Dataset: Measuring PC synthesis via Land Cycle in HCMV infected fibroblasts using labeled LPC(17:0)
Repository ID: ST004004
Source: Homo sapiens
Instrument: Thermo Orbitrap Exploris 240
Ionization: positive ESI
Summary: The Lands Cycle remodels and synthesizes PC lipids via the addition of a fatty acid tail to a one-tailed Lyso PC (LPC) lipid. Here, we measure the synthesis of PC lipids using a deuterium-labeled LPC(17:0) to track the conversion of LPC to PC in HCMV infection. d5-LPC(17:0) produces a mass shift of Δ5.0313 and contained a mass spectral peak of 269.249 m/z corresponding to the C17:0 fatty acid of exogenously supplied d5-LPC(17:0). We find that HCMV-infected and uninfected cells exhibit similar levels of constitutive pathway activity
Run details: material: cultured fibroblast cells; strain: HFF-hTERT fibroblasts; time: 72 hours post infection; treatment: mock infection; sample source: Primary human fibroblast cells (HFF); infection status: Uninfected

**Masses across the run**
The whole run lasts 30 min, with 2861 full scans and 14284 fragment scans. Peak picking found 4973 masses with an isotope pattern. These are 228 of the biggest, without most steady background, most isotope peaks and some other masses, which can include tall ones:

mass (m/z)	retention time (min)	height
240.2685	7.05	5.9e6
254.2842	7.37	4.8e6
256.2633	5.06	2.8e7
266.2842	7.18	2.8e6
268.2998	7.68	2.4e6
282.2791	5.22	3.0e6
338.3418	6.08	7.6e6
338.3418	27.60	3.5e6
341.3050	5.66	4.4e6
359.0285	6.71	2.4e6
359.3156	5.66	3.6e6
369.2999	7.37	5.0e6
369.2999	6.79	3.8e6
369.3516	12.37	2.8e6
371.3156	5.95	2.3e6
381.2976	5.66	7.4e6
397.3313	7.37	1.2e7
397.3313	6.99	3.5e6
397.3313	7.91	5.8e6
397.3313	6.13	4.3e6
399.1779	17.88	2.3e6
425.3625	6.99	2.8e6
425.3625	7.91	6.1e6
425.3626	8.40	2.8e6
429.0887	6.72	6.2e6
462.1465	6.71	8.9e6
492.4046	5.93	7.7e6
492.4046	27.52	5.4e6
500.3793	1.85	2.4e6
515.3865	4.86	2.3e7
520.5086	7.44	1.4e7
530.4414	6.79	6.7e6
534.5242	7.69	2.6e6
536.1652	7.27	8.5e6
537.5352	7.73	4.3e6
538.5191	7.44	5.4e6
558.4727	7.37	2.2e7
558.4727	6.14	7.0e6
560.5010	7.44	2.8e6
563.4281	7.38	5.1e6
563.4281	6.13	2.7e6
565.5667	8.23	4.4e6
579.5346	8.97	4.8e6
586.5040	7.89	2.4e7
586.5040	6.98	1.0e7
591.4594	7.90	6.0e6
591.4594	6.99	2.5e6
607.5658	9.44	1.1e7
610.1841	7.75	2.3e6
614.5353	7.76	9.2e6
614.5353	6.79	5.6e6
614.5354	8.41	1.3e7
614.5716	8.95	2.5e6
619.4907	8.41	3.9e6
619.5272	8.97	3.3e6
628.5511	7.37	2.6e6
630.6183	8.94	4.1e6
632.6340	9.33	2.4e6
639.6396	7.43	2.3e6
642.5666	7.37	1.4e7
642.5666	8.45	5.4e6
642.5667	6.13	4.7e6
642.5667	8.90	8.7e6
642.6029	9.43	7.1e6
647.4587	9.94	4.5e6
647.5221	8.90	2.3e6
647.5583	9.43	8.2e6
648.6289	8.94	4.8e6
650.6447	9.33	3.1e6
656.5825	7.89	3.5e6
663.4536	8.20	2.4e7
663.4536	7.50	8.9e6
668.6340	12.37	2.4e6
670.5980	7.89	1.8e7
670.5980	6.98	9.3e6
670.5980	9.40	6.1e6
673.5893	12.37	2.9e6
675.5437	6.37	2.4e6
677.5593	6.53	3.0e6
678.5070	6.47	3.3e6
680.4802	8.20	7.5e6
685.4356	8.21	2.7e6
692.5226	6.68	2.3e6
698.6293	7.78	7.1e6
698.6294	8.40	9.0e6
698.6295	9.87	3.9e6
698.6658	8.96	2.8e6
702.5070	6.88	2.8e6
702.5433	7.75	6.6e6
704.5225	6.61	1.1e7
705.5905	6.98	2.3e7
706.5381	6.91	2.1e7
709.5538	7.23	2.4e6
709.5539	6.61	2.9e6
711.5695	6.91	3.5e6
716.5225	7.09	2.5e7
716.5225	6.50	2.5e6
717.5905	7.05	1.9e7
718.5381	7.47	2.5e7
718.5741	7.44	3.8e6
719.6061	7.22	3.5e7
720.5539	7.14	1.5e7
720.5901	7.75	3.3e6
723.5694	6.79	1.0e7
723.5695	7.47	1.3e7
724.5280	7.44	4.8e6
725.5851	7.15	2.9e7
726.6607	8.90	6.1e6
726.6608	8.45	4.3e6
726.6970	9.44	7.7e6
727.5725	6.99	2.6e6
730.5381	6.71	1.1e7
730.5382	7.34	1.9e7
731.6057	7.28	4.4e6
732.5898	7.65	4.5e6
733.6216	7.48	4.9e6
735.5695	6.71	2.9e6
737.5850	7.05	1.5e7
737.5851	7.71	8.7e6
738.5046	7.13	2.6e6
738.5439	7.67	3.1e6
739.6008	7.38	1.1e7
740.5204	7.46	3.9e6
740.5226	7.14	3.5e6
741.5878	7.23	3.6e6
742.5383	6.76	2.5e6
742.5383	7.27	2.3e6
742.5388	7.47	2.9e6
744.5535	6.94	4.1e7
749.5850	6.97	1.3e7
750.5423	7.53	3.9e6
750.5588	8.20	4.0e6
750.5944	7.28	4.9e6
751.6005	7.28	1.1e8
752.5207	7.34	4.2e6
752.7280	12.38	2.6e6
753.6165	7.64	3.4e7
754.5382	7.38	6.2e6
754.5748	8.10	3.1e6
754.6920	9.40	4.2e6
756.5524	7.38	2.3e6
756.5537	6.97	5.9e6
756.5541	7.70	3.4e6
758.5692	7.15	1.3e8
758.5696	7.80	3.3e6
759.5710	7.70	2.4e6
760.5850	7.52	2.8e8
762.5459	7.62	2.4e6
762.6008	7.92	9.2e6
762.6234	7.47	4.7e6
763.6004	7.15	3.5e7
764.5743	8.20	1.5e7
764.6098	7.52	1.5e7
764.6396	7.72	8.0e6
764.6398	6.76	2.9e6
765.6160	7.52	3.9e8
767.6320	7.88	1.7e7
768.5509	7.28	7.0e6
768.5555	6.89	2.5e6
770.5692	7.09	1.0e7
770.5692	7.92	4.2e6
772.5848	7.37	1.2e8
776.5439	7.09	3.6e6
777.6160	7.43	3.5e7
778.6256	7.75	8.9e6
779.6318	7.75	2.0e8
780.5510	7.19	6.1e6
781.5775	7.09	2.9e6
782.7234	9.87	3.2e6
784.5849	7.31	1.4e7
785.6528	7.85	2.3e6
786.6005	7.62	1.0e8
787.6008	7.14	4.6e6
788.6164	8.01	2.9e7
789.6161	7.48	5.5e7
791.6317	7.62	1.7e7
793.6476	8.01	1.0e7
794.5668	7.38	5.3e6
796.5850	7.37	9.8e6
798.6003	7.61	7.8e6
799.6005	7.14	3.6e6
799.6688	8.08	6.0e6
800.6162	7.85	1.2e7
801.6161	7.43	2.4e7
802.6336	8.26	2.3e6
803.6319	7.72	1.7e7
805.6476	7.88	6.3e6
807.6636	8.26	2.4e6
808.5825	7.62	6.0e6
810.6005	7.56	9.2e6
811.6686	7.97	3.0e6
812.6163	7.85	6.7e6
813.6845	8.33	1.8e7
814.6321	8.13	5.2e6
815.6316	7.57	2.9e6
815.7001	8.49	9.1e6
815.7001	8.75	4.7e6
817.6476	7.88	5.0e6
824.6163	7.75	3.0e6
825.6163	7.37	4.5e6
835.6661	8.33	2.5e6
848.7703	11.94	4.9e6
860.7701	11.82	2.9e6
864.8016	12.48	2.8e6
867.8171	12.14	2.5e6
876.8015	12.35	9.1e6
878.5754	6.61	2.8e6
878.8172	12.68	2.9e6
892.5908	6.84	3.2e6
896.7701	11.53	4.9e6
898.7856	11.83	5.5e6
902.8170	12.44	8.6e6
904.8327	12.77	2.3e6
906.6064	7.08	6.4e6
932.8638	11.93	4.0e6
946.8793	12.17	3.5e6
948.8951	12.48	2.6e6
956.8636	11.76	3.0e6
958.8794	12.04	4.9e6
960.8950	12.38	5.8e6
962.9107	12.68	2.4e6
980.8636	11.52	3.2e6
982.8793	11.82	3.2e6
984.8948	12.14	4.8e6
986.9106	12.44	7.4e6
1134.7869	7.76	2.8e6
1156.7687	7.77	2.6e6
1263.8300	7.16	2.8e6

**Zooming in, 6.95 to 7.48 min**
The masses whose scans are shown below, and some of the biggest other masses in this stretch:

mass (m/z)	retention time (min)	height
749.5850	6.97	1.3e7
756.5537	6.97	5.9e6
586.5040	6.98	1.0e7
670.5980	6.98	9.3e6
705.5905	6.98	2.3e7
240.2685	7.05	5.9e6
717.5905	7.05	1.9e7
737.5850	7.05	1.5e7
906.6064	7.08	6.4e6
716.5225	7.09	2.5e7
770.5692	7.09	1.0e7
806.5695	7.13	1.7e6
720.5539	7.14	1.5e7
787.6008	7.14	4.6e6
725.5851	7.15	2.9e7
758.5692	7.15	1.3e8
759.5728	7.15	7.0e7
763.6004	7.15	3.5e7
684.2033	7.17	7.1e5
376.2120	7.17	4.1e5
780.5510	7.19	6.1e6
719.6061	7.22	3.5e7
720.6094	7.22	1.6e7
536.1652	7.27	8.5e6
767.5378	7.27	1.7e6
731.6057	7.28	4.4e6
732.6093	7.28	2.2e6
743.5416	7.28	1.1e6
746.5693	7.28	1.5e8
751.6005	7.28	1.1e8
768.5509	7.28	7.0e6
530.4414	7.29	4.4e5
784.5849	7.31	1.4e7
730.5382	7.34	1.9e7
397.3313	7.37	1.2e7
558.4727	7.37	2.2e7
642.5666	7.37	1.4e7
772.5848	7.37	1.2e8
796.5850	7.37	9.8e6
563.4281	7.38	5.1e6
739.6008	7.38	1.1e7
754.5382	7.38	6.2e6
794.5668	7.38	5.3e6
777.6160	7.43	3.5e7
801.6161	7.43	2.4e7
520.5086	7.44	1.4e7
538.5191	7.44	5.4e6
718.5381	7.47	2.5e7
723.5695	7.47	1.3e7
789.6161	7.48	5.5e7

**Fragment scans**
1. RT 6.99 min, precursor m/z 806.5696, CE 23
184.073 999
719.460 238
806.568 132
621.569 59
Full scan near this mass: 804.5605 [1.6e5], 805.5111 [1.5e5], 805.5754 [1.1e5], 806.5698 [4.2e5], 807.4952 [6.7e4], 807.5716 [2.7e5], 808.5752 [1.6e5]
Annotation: Lipid: PC 38:6 (C46H80NO8P, [M+H]+).
Peaks: 806.568 = C46H81NO8P+ (precursor); 184.073 = C5H15NO4P+

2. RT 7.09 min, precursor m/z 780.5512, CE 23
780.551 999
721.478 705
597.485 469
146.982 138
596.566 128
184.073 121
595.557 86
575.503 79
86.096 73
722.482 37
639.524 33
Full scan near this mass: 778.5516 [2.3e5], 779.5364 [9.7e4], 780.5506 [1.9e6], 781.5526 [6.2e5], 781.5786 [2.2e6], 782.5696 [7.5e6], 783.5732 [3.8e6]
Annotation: The ion is C42H80NNaO8P+. (p = 0.99).
Peaks: 780.551 = C42H80NNaO8P+ (precursor); 721.478 = C39H71NaO8P+ loss of C3H9N; 575.503 = C37H67O4+; 146.982 = C2H5NaO4P+; 86.096 = C5H12N+

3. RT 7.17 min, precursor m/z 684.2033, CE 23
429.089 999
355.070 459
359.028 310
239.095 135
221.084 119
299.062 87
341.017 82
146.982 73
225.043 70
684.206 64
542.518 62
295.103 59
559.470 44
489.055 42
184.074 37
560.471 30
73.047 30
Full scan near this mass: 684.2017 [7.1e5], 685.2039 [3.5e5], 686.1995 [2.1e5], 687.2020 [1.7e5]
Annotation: Reads as siloxane background ion. (p = 0.95)

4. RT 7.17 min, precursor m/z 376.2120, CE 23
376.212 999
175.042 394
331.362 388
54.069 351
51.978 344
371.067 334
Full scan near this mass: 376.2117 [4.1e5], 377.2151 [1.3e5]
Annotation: Best ion formula, uncertain: C21H30NO5+. This ion alone may not settle the call. Some main peaks are unassigned, so the spectrum may be mixed.

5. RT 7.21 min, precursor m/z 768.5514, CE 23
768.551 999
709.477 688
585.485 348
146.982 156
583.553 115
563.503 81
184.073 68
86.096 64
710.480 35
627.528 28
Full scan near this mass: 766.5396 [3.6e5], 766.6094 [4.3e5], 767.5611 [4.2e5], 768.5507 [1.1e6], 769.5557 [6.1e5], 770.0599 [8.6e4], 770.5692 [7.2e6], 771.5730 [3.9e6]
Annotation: The ion is C41H80NNaO8P+. (p = 0.91).
Peaks: 768.551 = C41H80NNaO8P+ (precursor); 709.477 = C38H71NaO8P+ loss of C3H9N; 585.485 = C36H66NaO4+; 563.503 = C36H67O4+; 146.982 = C2H5NaO4P+; 86.096 = C5H12N+

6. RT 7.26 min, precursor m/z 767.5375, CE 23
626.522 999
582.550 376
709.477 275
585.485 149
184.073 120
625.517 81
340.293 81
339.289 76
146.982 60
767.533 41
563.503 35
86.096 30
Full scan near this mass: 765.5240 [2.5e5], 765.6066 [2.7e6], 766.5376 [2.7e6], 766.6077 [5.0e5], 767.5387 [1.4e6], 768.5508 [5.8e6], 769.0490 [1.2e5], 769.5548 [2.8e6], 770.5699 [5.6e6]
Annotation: Best ion formula, uncertain: C41H78NNaO8P+. What was isolated is the M+1 isotope of that ion.

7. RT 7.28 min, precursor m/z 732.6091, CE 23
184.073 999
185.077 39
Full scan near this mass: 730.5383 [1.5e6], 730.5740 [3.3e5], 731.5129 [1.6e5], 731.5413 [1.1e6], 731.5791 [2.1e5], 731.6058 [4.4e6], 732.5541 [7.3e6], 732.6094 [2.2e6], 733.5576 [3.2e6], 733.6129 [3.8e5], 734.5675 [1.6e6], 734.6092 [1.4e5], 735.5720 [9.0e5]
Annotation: The ion is C41H84N2O6P+. What was isolated is the M+1 isotope of that ion. (p = 0.98) The spectrum may be mixed.

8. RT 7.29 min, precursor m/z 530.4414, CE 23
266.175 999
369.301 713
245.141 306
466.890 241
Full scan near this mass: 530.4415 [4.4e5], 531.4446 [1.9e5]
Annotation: Best ion formula, uncertain: C30H60NO6+. (p = 0.56).
Peaks: 369.301 = C22H41O4+; 266.175 = C15H24NO3+

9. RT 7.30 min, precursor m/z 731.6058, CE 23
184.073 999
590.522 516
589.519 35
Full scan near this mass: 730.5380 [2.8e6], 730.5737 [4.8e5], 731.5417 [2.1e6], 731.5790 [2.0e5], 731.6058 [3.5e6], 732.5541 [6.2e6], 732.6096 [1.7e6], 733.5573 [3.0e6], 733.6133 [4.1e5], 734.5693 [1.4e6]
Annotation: SM 36:1;O2, C41H83N2O6P, [M+H]+; sphingomyelin by its class-specific fragments.
Peaks: 184.073 = C5H15NO4P+

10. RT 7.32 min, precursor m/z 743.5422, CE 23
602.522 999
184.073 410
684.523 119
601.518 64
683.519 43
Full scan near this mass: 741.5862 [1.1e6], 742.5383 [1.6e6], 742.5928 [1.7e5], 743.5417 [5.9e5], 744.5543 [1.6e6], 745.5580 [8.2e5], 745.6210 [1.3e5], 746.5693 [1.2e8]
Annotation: Best ion formula, uncertain: C41H77NO8P+. What was isolated is the M+1 isotope of that ion.

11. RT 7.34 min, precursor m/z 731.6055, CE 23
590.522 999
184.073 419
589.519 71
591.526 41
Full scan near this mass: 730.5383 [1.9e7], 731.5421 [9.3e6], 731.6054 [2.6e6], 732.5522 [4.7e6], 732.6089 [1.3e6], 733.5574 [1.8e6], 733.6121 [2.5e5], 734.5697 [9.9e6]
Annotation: The ion is C41H84N2O6P+. The spectrum may be mixed.

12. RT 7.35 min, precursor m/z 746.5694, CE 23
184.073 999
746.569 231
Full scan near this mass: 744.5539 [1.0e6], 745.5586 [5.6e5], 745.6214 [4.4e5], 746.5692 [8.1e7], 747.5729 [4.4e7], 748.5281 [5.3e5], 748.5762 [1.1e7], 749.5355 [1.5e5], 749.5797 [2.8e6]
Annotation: Ion C41H81NO8P+, likely [M+H]+ of C41H80NO8P; structure open. This scan alone may not settle the call. (p = 0.81).
Peaks: 746.569 = C41H81NO8P+ (precursor); 184.073 = C5H15NO4P+

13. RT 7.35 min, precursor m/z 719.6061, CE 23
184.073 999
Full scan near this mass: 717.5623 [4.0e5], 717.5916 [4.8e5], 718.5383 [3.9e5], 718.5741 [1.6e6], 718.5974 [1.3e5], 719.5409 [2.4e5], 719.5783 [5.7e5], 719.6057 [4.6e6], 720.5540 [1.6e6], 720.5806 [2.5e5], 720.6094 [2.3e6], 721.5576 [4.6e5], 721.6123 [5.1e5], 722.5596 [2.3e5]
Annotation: [M+H]+ of SM 35:0;O2, C40H83N2O6P. (p = 0.98).
Peaks: 184.073 = C5H15NO4P+

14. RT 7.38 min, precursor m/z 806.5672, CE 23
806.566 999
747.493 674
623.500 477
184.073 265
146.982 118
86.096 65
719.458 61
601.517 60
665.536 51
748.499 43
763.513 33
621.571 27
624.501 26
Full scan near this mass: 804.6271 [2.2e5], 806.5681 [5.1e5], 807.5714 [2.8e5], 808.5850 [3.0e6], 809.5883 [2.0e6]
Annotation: Probably PC 36:3, C44H82NO8P, as [M+Na]+. (p = 0.83).
Peaks: 806.566 = C44H82NNaO8P+ (precursor); 747.493 = C41H73NaO8P+ loss of C3H9N; 601.517 = C37H70NaO4+; 146.982 = C2H5NaO4P+; 86.096 = C5H12N+

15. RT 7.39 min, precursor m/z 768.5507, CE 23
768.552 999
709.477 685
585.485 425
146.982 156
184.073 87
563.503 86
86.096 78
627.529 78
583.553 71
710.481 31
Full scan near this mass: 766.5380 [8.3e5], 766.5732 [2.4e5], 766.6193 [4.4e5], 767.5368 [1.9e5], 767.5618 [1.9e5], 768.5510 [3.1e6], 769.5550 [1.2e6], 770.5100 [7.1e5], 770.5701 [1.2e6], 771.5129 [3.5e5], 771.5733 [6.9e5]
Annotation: Comes out with scan 12, and together they fit one molecule, C41H80NO8P, as [M+H]+ there and [M+Na]+ here. So this ion is probably C41H80NNaO8P+.
Peaks: 768.552 = C41H80NNaO8P+ (precursor); 709.477 = C38H71NaO8P+ loss of C3H9N; 585.485 = C36H66NaO4+; 563.503 = C36H67O4+; 146.982 = C2H5NaO4P+; 86.096 = C5H12N+

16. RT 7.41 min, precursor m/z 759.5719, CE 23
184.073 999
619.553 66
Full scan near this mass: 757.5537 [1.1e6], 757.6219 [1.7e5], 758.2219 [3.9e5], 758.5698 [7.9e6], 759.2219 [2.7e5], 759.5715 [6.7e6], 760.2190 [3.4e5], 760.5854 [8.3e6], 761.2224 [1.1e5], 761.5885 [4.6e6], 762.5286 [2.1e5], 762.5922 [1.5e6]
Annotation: [M+H]+ of PC 34:2, C42H80NO8P. What was isolated is the M+1 isotope of that ion. (p = 0.90)

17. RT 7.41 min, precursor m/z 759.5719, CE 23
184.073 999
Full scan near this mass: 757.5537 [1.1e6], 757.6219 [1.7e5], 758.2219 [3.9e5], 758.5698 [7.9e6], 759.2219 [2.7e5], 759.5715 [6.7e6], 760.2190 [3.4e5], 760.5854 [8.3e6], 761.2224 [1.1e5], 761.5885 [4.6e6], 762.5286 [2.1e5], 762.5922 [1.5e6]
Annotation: [M+H]+ of PC 34:2, C42H80NO8P. What was isolated is the M+1 isotope of that ion. (p = 0.90)

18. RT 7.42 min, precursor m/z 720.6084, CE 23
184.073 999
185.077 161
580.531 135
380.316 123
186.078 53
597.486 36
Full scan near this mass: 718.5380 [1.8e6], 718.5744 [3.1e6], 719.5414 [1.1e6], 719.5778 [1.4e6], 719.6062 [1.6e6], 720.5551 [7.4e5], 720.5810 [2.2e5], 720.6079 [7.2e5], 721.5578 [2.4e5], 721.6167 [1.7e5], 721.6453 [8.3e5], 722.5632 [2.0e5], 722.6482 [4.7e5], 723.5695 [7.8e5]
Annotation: [M+H]+ of SM 35:0;O2, C40H83N2O6P. What was isolated is the M+1 isotope of that ion. (p = 0.92) The spectrum may be mixed.

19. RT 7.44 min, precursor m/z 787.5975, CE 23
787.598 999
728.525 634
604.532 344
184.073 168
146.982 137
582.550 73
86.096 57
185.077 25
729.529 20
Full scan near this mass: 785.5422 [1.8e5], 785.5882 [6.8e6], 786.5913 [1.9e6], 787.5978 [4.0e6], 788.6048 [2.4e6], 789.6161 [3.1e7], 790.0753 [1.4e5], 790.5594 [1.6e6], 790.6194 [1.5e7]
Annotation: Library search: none. Formula: undetermined. Precursor loses C3H9N to 728.525.

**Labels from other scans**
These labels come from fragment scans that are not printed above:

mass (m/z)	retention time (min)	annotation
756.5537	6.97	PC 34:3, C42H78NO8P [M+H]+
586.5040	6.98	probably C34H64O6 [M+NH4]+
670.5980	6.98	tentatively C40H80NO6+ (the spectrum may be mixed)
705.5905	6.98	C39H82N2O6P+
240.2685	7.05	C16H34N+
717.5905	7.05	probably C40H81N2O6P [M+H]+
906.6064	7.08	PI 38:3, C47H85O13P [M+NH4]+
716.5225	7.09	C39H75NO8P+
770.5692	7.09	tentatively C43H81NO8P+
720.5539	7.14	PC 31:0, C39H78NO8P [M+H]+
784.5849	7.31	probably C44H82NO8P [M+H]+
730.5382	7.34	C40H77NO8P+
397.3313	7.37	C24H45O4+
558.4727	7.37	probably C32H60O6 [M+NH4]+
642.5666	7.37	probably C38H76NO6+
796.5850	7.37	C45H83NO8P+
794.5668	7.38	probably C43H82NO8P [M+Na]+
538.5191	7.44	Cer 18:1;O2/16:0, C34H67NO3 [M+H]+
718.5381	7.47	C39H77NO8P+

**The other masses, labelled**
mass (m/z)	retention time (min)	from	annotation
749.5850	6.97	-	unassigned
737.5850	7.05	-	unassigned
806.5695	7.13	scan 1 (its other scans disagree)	PC 38:6, C46H80NO8P [M+H]+
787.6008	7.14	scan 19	unassigned
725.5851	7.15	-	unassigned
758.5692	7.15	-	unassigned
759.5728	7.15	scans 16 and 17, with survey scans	probably an isotope peak of 758.5692
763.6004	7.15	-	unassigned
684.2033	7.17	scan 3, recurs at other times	probably a siloxane background ion (perhaps background, or a peak's tail)
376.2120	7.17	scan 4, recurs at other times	tentatively C21H30NO5+ (the spectrum may be mixed) (perhaps background, or a peak's tail)
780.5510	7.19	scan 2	C42H80NNaO8P+
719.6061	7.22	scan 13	SM 35:0;O2, C40H83N2O6P [M+H]+
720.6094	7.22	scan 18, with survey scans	probably an isotope peak of 719.6061
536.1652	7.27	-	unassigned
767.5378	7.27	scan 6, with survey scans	probably an isotope peak of 766.5378
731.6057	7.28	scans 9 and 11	SM 36:1;O2, C41H83N2O6P [M+H]+
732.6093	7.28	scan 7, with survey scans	probably an isotope peak of 731.6057
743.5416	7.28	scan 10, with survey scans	probably an isotope peak of 742.5383
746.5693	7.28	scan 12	probably C41H80NO8P [M+H]+
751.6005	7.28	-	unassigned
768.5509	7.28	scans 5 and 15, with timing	probably [M+Na]+ of the molecule that gives 746.5693 (C41H80NO8P)
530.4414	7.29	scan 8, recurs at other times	tentatively C30H60NO6+ (perhaps background, or a peak's tail)
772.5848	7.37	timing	probably [M+H]+ of the molecule that gives 794.5668 (C43H82NO8P)
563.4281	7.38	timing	probably [M+Na]+ of the molecule that gives 558.4727 (C32H60O6)
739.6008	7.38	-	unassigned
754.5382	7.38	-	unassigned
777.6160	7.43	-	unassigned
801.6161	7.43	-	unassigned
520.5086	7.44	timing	probably [M+H-H2O]+ of the molecule that gives 538.5191 (Cer 18:1;O2/16:0)
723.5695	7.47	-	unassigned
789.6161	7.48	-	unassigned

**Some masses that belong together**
- At 7.28 min, 2 masses probably come from one molecule, C41H80NO8P: 746.5693 [M+H]+ and 768.5509 [M+Na]+.
- At 7.37 min, 2 masses probably come from one molecule, C32H60O6: 558.4727 [M+NH4]+ and 563.4281 [M+Na]+.
- At 7.38 min, 2 masses probably come from one molecule, C43H82NO8P: 794.5668 [M+Na]+ and 772.5848 [M+H]+.
- At 7.44 min, 2 masses probably come from one molecule, Cer 18:1;O2/16:0 (C34H67NO3): 538.5191 [M+H]+ and 520.5086 [M+H-H2O]+.